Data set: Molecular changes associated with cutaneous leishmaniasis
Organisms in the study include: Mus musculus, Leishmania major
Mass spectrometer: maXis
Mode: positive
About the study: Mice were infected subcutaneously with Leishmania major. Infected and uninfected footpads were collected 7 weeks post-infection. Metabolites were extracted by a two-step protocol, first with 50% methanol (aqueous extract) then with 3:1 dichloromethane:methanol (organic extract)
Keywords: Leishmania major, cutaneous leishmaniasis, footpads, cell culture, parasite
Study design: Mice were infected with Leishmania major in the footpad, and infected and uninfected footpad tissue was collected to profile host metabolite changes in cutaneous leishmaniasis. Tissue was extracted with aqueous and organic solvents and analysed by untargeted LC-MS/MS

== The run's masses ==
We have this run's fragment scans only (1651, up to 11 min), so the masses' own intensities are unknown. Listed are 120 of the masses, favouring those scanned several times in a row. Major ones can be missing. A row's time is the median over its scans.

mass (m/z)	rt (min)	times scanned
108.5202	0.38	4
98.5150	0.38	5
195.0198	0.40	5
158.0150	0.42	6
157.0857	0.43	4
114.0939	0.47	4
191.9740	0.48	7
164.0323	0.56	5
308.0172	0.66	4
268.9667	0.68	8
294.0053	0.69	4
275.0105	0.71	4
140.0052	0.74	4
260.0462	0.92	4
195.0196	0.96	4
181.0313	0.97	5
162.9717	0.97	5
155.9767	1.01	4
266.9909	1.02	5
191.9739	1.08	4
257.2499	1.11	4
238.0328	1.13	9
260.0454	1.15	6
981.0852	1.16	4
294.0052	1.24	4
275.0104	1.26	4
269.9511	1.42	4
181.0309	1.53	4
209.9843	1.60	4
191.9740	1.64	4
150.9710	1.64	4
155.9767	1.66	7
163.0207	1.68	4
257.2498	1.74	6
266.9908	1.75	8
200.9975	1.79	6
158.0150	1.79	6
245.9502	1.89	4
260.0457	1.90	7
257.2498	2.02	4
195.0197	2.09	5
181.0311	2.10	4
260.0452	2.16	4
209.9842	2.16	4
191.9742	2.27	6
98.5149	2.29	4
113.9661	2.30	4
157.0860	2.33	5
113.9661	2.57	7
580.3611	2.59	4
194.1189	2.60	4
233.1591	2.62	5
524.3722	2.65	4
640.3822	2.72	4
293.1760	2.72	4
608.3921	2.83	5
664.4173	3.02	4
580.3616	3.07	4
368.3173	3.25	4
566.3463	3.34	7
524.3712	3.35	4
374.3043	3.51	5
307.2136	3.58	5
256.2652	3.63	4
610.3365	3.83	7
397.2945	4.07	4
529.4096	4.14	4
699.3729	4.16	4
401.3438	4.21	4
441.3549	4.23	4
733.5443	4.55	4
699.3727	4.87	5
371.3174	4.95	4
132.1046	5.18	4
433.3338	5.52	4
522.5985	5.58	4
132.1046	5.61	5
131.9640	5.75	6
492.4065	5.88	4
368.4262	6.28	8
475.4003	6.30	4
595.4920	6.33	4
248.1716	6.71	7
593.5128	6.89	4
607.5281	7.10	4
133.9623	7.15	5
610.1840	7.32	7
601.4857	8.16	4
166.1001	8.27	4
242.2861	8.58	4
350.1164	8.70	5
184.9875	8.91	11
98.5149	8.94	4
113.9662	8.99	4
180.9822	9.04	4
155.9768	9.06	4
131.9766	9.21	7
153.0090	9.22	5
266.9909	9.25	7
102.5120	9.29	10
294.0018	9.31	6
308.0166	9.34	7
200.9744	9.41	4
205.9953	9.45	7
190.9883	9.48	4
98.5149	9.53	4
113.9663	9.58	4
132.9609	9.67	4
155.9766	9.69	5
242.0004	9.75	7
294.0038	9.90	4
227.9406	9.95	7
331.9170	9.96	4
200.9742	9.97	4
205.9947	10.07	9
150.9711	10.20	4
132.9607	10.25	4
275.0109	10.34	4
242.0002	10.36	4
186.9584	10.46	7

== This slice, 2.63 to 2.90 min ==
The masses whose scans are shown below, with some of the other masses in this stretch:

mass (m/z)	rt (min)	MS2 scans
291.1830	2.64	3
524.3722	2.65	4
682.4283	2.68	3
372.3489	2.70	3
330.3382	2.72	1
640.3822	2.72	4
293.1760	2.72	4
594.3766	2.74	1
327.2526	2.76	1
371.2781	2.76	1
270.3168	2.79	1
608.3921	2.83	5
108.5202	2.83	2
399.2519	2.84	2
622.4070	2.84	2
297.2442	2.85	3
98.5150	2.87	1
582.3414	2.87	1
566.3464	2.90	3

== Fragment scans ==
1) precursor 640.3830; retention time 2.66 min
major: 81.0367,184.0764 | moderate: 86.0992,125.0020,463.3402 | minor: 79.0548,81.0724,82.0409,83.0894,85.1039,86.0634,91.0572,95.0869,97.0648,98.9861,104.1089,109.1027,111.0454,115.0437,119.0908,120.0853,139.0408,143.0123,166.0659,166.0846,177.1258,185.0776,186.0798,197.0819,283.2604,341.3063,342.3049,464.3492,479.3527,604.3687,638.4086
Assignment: Tentatively the lipid PC 22:1;O3 (C30H58NO11P, [M+H]+). (p = 0.56).
Annotated peaks:
464.3492 = C24H51NO5P+
463.3402 = C28H47O5+
341.3063 = C21H41O3+
283.2604 = C18H35O2+
184.0764 = C12H10NO+

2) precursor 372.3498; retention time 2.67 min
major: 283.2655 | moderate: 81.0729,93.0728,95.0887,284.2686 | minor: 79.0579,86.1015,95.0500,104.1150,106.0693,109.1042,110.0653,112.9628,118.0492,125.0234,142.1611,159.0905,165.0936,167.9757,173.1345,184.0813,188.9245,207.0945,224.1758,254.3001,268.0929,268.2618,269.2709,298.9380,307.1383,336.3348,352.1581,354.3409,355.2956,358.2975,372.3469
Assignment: Ion formula probably C22H46NO3+. (p = 0.59).
Annotated peaks:
372.3469 = C22H46NO3+ (precursor)
354.3409 = C22H44NO2+
283.2655 = C18H35O2+
268.2618 = C17H34NO+
173.1345 = C13H17+
142.1611 = C9H20N+
118.0492 = C4H8NO3+
95.0500 = C6H7O+

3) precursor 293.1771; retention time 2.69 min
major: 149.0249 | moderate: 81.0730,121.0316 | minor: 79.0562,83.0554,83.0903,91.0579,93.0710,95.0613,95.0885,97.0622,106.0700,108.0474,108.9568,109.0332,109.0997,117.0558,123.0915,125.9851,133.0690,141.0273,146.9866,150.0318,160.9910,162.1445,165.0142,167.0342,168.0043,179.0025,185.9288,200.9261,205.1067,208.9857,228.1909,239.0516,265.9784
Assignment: Ion formula probably C17H25O4+. (p = 0.57). Likely class: Benzene and substituted derivatives.
Annotated peaks:
167.0342 = C8H7O4+
149.0249 = C8H5O3+
109.0997 = C8H13+
79.0562 = C6H7+
Chance of each structure for C17H24O4 [M+H]+:
monoisononyl phthalate, CC(C)CCCCCCOC(=O)c1ccccc1C(=O)O (0.19)
2-nonoxycarbonylbenzoic acid, CCCCCCCCCOC(=O)c1ccccc1C(=O)O (0.06)
none of these (0.75)

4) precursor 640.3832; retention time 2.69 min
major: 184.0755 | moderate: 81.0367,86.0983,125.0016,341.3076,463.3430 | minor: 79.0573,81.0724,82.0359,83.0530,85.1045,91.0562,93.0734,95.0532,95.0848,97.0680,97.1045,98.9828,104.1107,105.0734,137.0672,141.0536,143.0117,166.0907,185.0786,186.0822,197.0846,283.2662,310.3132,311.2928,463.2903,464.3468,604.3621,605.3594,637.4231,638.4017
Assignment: Tentatively the lipid PC 22:1;O3 (C30H58NO11P, [M+H]+). (p = 0.56).
Annotated peaks:
604.3621 = C30H55NO9P+
463.3430 = C28H47O5+
341.3076 = C21H41O3+
310.3132 = C20H40NO+
125.0016 = C2H6O4P+
86.0983 = C5H12N+

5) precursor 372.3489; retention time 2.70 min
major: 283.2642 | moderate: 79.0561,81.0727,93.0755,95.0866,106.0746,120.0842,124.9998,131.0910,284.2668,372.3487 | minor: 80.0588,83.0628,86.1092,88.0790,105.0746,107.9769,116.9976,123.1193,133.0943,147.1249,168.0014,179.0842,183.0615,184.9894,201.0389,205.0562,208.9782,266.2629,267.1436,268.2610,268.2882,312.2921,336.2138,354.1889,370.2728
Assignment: Ion formula probably C22H46NO3+. (p = 0.57).
Annotated peaks:
372.3487 = C22H46NO3+ (precursor)
312.2921 = C19H38NO2+
283.2642 = C18H35O2+
268.2610 = C17H34NO+
95.0866 = C7H11+
79.0561 = C6H7+

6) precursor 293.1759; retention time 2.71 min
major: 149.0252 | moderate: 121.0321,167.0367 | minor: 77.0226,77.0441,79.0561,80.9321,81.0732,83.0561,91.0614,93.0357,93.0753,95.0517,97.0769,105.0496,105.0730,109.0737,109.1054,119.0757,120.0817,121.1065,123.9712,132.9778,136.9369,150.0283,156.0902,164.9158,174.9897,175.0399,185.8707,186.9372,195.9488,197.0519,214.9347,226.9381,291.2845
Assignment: C17H25O4+; most likely C17H24O4 as [M+H]+. No structure assigned. (p = 0.85). Likely class: Benzene and substituted derivatives.
Annotated peaks:
149.0252 = C8H5O3+
79.0561 = C6H7+
Chance of each structure for C17H24O4 [M+H]+:
monoisononyl phthalate, CC(C)CCCCCCOC(=O)c1ccccc1C(=O)O (0.06)
2-nonoxycarbonylbenzoic acid, CCCCCCCCCOC(=O)c1ccccc1C(=O)O (0.06)
2-(7-methyloctan-2-yloxycarbonyl)benzoic acid, CC(C)CCCCC(C)OC(=O)c1ccccc1C(=O)O (0.03)
2-(2-methyloctoxycarbonyl)benzoic acid, CCCCCCC(C)COC(=O)c1ccccc1C(=O)O (0.03)
none of these (0.82)

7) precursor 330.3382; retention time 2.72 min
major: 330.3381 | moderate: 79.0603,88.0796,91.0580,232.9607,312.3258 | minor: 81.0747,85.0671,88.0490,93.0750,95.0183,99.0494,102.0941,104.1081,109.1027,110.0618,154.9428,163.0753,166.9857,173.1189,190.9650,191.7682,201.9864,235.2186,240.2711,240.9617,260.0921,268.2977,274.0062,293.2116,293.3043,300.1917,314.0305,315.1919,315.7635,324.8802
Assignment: Ion formula probably C20H44NO2+.

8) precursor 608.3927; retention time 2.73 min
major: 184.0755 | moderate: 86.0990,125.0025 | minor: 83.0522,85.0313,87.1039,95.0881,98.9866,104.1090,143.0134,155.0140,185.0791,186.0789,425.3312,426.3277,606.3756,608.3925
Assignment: Tentatively the lipid PC 22:1;O (C30H58NO9P, [M+H]+). (p = 0.79)

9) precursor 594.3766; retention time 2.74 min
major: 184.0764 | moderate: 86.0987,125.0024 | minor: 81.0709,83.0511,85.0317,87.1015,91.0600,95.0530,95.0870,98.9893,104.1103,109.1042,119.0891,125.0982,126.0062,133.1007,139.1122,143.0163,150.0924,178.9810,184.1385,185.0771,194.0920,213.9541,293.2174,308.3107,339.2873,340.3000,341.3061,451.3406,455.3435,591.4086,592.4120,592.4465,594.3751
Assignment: Probably PC 21:1;O, C29H57NO9P, as [M]+. (p = 0.81).
Annotated peaks:
594.3751 = C29H57NO9P+ (precursor)
341.3061 = C21H41O3+
184.0764 = C12H10NO+
83.0511 = C5H7O+

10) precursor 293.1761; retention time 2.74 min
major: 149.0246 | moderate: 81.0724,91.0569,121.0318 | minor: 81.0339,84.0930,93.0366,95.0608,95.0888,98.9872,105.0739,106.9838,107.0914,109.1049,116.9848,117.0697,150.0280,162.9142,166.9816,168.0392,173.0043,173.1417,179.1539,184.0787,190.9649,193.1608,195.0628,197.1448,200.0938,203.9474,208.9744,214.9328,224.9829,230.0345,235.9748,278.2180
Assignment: Ion formula probably C17H25O4+. (p = 0.81).
Annotated peaks:
193.1608 = C13H21O+
149.0246 = C8H5O3+
117.0697 = C9H9+
81.0339 = C5H5O+
Chance of each structure for C17H24O4 [M+H]+:
2-nonoxycarbonylbenzoic acid, CCCCCCCCCOC(=O)c1ccccc1C(=O)O (0.18)
monoisononyl phthalate, CC(C)CCCCCCOC(=O)c1ccccc1C(=O)O (0.09)
1-O-butyl 2-O-pentyl benzene-1,2-dicarboxylate, CCCCCOC(=O)c1ccccc1C(=O)OCCCC (0.06)
none of these (0.67)

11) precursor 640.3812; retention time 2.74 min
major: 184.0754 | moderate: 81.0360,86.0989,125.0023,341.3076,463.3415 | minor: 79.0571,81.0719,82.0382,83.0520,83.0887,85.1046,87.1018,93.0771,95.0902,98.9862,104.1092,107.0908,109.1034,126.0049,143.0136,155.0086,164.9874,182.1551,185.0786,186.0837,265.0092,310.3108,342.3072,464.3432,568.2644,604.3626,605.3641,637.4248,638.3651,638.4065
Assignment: Tentatively the lipid PC 22:1;O3 (C30H58NO11P, [M+H]+). (p = 0.56).
Annotated peaks:
463.3415 = C28H47O5+
341.3076 = C21H41O3+
98.9862 = H4O4P+
81.0719 = C6H9+

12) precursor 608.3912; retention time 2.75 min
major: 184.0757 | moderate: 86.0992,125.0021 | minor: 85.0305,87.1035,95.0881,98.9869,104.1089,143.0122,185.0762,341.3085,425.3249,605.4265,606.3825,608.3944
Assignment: Tentatively the lipid PC 22:1;O (C30H58NO9P, [M+H]+). (p = 0.79).
Annotated peaks:
608.3944 = C30H59NO9P+ (precursor)
104.1089 = C5H14NO+
85.0305 = C4H5O2+

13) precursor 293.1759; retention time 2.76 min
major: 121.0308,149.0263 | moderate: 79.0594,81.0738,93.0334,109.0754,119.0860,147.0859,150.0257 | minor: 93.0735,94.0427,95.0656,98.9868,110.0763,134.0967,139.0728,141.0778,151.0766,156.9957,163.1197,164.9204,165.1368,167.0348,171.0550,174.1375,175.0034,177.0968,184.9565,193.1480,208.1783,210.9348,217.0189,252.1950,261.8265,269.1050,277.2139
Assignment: C17H25O4+; most likely C17H24O4 as [M+H]+. No structure assigned. Much of the strong signal is not assigned to this ion.

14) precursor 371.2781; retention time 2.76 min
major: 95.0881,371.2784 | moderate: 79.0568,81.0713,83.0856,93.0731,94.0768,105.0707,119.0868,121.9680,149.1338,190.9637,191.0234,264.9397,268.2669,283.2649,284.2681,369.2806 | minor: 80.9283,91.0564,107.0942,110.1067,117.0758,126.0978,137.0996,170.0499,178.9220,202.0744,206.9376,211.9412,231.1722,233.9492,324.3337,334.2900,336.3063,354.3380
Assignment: Not annotated.

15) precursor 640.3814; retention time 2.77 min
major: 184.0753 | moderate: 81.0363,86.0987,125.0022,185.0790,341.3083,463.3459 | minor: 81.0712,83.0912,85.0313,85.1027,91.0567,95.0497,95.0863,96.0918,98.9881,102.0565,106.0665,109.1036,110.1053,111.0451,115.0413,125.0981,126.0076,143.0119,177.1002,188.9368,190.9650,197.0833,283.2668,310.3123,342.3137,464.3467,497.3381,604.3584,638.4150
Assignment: Tentatively the lipid PC 22:1;O3 (C30H58NO11P, [M+H]+). (p = 0.56).
Annotated peaks:
463.3459 = C28H47O5+
81.0712 = C6H9+

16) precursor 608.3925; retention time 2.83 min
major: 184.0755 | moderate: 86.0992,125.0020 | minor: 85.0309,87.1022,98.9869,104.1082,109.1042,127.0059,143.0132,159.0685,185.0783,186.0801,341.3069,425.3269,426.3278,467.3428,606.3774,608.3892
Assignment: Tentatively the lipid PC 22:1;O (C30H58NO9P, [M+H]+). (p = 0.79)

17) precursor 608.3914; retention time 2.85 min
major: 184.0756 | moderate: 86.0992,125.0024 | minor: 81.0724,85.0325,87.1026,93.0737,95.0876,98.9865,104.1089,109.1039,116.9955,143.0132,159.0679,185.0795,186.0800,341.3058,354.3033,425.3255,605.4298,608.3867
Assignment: Tentatively the lipid PC 22:1;O (C30H58NO9P, [M+H]+). (p = 0.79)

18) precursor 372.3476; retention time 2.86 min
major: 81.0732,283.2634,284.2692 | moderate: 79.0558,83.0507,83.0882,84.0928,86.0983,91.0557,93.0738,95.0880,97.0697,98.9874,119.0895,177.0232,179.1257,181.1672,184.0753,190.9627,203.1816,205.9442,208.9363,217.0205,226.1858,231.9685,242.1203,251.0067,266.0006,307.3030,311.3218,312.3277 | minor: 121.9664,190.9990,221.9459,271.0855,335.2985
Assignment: Ion formula probably C22H46NO3+. Much of the strong signal is not assigned to this ion.

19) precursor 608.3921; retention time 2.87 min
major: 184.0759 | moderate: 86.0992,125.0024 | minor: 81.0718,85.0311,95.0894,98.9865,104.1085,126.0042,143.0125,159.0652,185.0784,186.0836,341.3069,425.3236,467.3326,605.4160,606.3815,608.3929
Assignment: Tentatively the lipid PC 22:1;O (C30H58NO9P, [M+H]+). (p = 0.79).
Annotated peaks:
608.3929 = C30H59NO9P+ (precursor)
184.0759 = C12H10NO+

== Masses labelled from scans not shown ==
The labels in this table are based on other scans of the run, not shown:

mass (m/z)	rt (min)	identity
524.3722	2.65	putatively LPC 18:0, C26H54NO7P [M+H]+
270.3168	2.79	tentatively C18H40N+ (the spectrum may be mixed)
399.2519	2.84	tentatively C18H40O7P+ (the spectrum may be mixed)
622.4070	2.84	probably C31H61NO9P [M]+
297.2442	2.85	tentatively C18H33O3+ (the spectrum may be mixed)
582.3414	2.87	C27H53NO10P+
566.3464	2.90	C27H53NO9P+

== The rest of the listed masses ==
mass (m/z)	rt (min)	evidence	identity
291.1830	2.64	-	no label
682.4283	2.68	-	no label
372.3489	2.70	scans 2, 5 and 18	tentatively C22H46NO3+
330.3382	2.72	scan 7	tentatively C20H44NO2+
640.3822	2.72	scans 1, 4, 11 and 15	tentatively PC 22:1;O3, C30H58NO11P [M+H]+
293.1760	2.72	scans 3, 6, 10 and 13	probably C17H24O4 [M+H]+
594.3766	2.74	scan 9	likely PC 21:1;O, C29H57NO9P [M]+
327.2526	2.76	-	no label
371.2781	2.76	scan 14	no label
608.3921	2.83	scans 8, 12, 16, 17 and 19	tentatively PC 22:1;O, C30H58NO9P [M+H]+
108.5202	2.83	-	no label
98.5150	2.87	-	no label